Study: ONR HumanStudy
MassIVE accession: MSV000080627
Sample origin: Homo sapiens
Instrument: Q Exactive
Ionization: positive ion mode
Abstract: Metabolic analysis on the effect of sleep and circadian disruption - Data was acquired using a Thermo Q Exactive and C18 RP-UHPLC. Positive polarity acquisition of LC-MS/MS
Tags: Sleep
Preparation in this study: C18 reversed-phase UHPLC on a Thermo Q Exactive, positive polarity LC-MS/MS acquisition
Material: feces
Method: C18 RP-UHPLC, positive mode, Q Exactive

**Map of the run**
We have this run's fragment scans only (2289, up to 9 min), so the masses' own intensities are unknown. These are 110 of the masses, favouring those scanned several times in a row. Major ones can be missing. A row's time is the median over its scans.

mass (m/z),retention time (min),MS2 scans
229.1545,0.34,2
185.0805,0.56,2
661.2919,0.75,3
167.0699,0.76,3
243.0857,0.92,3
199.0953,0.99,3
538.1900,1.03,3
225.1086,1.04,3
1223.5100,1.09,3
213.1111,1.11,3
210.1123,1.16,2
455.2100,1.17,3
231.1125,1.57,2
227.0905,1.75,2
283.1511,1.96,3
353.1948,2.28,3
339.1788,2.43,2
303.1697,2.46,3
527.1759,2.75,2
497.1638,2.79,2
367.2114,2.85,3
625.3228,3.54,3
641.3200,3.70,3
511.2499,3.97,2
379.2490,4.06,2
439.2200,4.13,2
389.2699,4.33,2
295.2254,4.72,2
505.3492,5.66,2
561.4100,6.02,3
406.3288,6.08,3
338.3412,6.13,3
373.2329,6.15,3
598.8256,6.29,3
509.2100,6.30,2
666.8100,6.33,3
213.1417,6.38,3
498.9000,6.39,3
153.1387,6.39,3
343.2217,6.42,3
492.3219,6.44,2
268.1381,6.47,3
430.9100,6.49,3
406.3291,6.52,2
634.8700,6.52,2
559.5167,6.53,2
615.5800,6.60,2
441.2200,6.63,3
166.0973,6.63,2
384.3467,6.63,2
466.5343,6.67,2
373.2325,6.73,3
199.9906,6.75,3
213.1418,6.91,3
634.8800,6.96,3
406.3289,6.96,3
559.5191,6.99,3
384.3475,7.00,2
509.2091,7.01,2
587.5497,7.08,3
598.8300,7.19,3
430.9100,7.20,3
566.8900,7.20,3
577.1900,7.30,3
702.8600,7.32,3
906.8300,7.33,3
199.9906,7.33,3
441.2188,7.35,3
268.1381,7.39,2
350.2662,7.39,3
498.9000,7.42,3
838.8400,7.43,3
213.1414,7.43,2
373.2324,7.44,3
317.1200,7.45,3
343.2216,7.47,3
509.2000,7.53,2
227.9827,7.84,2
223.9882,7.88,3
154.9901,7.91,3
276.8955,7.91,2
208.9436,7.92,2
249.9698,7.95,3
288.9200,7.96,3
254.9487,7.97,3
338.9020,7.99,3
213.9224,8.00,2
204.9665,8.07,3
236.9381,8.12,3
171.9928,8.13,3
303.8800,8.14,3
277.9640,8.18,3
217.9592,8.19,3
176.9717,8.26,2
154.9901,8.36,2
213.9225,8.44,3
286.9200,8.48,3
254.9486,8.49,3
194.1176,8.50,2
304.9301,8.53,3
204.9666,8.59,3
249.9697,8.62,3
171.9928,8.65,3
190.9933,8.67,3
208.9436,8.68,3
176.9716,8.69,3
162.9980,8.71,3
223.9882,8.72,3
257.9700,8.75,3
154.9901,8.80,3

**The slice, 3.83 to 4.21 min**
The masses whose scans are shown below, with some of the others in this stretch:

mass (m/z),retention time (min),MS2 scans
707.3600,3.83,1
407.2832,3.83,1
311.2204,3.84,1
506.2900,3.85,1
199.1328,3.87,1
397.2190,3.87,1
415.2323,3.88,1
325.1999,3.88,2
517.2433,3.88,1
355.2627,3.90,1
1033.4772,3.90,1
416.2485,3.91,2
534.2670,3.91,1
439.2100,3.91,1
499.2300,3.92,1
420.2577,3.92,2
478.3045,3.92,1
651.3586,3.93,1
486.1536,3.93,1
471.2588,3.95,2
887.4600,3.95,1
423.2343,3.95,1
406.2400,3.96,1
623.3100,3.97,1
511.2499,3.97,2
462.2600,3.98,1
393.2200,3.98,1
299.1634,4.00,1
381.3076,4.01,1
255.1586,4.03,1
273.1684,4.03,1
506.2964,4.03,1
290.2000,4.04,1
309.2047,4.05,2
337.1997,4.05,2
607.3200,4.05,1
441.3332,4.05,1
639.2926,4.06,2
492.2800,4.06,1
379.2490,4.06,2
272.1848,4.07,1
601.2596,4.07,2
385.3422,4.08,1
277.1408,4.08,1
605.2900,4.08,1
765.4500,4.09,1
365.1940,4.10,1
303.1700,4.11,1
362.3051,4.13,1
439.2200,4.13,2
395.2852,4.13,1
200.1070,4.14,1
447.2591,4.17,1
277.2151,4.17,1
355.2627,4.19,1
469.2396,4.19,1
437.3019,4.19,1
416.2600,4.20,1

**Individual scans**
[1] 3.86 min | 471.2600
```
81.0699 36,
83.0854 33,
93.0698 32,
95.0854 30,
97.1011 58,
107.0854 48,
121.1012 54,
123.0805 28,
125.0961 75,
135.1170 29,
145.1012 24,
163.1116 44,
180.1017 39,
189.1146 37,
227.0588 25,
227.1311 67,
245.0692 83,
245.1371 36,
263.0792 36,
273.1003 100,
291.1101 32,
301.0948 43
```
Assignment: Tentative composition C24H39O9+. This scan alone may not settle the call.

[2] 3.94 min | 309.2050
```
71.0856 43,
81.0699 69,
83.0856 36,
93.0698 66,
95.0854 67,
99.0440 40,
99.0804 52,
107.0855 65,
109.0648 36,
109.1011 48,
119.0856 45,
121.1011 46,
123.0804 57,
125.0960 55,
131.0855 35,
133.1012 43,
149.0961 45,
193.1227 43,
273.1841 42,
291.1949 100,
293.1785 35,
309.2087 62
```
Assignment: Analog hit: FA 18:3;O2 | [M+H-H2O]+ | delta +15.9949 | +O. (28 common, 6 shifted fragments) That gives C18H29O4+. Most simply an extra oxygen (hydroxylated or oxidized form), position undetermined. Treat the relationship as a lead only.

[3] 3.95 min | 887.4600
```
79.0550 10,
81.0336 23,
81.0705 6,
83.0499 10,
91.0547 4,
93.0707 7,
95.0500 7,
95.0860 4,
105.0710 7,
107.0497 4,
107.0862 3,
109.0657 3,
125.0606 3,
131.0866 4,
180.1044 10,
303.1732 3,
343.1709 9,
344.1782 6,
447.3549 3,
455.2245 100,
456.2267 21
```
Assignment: Low-mass fragments fit 95.0500 C6H7O+, 93.0707 C7H9+, 83.0499 C5H7O+, 81.0705 C6H9+, 79.0550 C6H7+. No formula scored well. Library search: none.

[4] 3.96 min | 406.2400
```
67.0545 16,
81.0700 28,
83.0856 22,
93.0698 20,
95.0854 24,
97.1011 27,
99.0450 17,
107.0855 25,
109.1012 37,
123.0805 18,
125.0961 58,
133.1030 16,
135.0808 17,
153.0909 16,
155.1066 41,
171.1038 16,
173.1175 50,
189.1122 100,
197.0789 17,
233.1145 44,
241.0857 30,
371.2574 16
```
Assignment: C19H36NO8+; most likely C19H32O8 as [M+NH4]+. No structure assigned.
Structure candidates for C19H32O8 [M+NH4]+, most likely first:
9-(8-carboxyoctanoyloxymethoxy)-9-oxononanoic acid, O=C(O)CCCCCCCC(=O)OCOC(=O)CCCCCCCC(=O)O (20%)
O=C(O)CCCCCCCC(=O)OC(CCCCCCCC(=O)O)C(=O)O (in silico) (3%)
something else (77%)

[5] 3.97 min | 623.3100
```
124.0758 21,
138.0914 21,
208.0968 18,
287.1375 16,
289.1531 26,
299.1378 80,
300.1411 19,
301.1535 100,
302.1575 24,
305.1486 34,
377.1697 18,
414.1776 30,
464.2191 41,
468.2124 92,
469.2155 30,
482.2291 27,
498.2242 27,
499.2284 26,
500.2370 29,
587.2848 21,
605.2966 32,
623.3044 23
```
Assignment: C33H43N4O8+; most likely C33H42N4O8 as [M+H]+. No structure assigned.

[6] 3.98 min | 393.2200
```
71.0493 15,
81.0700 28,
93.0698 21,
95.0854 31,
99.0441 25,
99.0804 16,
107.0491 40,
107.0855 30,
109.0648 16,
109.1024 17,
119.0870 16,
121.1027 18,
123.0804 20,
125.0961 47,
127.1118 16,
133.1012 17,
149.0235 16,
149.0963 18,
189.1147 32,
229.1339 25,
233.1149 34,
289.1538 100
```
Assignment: Low-mass fragments fit 133.1012 C10H13+, 107.0855 C8H11+, 95.0854 C7H11+, 93.0698 C7H9+, 81.0700 C6H9+. No formula scored well. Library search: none.

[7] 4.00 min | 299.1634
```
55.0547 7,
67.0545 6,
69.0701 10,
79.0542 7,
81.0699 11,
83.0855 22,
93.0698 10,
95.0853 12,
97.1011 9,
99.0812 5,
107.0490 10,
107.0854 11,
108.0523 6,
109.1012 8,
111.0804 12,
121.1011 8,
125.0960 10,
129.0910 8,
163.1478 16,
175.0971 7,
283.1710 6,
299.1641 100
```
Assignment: Tentative composition C19H23O3+.

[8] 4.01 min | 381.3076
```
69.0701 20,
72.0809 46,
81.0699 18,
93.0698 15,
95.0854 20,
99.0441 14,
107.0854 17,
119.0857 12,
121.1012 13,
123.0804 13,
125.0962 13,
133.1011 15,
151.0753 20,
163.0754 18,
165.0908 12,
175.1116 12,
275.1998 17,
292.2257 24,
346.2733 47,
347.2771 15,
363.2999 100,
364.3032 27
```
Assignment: Tentative composition C22H41N2O3+.

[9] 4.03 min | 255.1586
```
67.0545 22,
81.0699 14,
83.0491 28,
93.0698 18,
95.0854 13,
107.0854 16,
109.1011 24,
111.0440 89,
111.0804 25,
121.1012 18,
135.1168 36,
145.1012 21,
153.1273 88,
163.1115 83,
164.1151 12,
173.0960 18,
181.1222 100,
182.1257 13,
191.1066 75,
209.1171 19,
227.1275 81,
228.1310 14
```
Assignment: C14H23O4+; most likely C14H22O4 as [M+H]+. No structure assigned.
Structure candidates for C14H22O4 [M+H]+, most likely first:
ethyl 7-(3-hydroxy-5-oxocyclopenten-1-yl)heptanoate, CCOC(=O)CCCCCCC1=CC(O)CC1=O (10%)
ethyl 7-(2,5-dioxocyclopentyl)heptanoate, CCOC(=O)CCCCCCC1C(=O)CCC1=O (10%)
something else (80%)

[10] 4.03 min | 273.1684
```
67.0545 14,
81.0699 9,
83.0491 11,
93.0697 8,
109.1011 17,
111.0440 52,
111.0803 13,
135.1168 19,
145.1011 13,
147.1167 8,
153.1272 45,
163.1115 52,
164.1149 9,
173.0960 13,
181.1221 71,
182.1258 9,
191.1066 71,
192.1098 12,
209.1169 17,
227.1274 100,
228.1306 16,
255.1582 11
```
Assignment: C14H25O5+; most likely C14H24O5 as [M+H]+. No structure assigned.

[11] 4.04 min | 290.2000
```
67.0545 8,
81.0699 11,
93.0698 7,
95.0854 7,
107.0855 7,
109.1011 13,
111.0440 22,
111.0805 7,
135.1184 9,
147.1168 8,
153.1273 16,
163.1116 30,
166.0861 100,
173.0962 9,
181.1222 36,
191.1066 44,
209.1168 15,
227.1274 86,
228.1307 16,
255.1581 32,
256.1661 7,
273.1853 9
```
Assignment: Low-mass fragments fit 109.1011 C8H13+, 95.0854 C7H11+, 81.0699 C6H9+, 67.0545 C5H7+. No formula scored well. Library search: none.

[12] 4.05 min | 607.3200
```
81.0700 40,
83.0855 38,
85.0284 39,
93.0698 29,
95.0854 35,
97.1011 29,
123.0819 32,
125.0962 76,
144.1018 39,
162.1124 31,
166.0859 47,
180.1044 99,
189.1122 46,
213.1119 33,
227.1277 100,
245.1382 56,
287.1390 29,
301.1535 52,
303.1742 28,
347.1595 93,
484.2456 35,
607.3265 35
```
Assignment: Low-mass fragments fit 95.0854 C7H11+, 93.0698 C7H9+, 85.0284 C4H5O2+, 83.0855 C6H11+, 81.0700 C6H9+. No formula scored well. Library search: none.

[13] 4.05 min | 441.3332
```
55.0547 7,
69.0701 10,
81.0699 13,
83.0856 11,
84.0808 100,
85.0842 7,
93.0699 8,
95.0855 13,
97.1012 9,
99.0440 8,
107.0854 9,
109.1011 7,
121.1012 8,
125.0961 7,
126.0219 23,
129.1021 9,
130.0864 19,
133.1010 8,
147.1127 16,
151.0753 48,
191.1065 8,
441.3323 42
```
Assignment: C24H45N2O5+; most likely C24H44N2O5 as [M+H]+. No structure assigned.

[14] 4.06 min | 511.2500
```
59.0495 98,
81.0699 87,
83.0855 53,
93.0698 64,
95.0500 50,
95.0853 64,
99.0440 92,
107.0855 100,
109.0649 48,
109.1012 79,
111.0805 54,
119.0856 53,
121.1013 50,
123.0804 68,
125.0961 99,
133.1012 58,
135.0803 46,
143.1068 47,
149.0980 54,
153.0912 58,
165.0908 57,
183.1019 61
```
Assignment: C24H40NaO10+; most likely C24H40O10 as [M+Na]+. No structure assigned.

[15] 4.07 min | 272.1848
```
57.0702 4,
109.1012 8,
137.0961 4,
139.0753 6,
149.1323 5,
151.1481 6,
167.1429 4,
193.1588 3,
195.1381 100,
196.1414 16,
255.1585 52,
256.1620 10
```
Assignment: Elutes with scan 9, and the two masses fit one molecule, C14H22O4, as [M+H]+ there and [M+NH4]+ here. So this ion is probably C14H26NO4+.

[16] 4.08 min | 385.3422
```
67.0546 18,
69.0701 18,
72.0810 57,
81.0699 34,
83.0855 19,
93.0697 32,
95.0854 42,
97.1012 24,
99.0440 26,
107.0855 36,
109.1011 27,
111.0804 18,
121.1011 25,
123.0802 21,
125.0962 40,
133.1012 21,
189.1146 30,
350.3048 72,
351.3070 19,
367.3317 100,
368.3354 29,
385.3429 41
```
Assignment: Level 4: C22H44N2O3 | [M+H]+.

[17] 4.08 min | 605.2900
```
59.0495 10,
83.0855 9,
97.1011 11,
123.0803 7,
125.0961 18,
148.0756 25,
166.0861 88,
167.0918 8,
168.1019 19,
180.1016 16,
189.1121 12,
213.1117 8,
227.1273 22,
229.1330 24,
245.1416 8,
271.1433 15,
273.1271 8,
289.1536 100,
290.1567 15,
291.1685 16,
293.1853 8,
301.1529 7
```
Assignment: Low-mass fragments fit 97.1011 C7H13+, 83.0855 C6H11+, 59.0495 C3H7O+. No formula scored well. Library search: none.

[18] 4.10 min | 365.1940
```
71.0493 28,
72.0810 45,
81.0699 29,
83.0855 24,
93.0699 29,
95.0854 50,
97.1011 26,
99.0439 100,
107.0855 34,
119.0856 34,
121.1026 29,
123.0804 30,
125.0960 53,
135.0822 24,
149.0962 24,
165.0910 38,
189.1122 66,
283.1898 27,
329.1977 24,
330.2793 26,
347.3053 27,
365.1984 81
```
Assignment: Low-mass fragments fit 119.0856 C9H11+, 107.0855 C8H11+, 95.0854 C7H11+, 93.0699 C7H9+, 72.0810 C4H10N+. No formula scored well. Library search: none.

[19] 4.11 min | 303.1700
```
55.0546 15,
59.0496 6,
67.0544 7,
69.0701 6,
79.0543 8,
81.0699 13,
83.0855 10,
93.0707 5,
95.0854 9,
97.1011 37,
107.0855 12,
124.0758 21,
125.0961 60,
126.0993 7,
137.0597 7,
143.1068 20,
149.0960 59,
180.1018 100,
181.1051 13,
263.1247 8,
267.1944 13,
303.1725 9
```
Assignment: Neutral losses: HCl to 267.1944. Low-mass fragments fit 107.0855 C8H11+, 97.1011 C7H13+, 83.0855 C6H11+, 81.0699 C6H9+, 55.0546 C4H7+. Formula candidates: C17H23N2O3+ 0.47. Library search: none.

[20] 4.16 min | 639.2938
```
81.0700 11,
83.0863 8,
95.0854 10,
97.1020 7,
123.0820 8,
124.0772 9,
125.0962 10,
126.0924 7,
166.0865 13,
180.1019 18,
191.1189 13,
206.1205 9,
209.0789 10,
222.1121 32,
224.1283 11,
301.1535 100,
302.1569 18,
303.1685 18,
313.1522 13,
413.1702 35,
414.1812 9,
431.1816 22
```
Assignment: Low-mass fragments fit 97.1020 C7H13+, 95.0854 C7H11+, 83.0863 C6H11+, 81.0700 C6H9+. No formula scored well. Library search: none.

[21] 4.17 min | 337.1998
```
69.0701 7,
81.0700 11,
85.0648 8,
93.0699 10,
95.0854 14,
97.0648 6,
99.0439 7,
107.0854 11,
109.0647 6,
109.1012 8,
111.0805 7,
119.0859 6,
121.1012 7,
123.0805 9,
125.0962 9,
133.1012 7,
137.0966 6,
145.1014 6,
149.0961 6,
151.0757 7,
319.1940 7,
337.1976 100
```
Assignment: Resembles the [M+H-H2O]+ spectrum of FA 18:3;O2 (m/z 293.2111); the precursor differs by +CO2. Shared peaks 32, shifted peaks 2. That gives C19H29O5+. Reads as a carboxyl group added. The link is tentative.

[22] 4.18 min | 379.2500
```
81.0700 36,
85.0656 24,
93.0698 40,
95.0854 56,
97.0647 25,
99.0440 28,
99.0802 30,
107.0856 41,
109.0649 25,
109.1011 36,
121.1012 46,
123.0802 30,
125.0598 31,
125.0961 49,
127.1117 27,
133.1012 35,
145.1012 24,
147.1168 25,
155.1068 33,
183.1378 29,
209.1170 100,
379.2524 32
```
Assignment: C22H35O5+; most likely C22H34O5 as [M+H]+. No structure assigned.

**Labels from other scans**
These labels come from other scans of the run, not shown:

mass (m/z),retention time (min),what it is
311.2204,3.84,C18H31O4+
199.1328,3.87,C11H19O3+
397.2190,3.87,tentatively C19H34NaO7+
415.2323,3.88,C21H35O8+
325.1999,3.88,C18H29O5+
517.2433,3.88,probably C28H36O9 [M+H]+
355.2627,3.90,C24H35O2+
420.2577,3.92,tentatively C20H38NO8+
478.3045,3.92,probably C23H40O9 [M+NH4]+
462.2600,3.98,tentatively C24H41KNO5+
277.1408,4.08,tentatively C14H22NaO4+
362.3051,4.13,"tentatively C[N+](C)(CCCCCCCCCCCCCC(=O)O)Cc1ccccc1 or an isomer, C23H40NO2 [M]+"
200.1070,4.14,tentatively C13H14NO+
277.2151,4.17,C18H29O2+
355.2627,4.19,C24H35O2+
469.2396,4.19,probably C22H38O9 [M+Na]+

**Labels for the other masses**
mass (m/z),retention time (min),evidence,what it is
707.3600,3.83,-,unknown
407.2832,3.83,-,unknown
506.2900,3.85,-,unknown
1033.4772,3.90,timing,probably [2M+H]+ of the molecule that gives 517.2433 (C28H36O9)
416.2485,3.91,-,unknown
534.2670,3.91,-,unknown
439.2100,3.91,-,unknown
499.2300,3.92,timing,probably [M+K]+ of the molecule that gives 478.3045 (C23H40O9)
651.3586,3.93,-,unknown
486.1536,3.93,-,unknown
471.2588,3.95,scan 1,tentatively C24H39O9+
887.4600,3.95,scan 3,unknown
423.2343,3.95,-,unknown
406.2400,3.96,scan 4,probably C19H32O8 [M+NH4]+
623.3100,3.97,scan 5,probably C33H42N4O8 [M+H]+
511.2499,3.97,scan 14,probably C24H40O10 [M+Na]+
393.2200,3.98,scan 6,unknown
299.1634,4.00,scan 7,tentatively C19H23O3+
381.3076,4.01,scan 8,tentatively C22H41N2O3+
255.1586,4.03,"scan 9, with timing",probably [M+H-H2O]+ of the molecule that gives 273.1684 (C14H24O5)
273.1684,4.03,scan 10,probably C14H24O5 [M+H]+
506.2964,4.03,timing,probably [M+NH4]+ of the molecule that gives 511.2499 (C24H40O10)
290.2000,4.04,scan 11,unknown
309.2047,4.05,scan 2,C18H29O4+
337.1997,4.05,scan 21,C19H29O5+
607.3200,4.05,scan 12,unknown
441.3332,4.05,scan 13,probably C24H44N2O5 [M+H]+
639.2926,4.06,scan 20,unknown
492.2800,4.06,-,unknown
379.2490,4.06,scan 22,probably C22H34O5 [M+H]+
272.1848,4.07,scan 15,C14H26NO4+
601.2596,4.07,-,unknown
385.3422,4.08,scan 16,probably C22H44N2O3 [M+H]+
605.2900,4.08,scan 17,unknown
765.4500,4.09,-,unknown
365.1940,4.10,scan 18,unknown
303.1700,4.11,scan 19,unknown
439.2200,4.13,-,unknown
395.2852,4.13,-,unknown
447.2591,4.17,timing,probably [M+H]+ of the molecule that gives 469.2396 (C22H38O9)
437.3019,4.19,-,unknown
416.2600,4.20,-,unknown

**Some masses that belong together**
- At 3.88 min, 2 masses probably come from one molecule, C28H36O9: 517.2433 [M+H]+ and 1033.4772 [2M+H]+.
- At 3.92 min, 2 masses probably come from one molecule, C23H40O9: 478.3045 [M+NH4]+ and 499.2300 [M+K]+.
- At 3.97 min, 2 masses probably come from one molecule, C24H40O10: 511.2499 [M+Na]+ and 506.2964 [M+NH4]+.
- At 4.03 min, 2 masses probably come from one molecule, C14H24O5: 273.1684 [M+H]+ and 255.1586 [M+H-H2O]+.
- At 4.19 min, 2 masses probably come from one molecule, C22H38O9: 469.2396 [M+Na]+ and 447.2591 [M+H]+.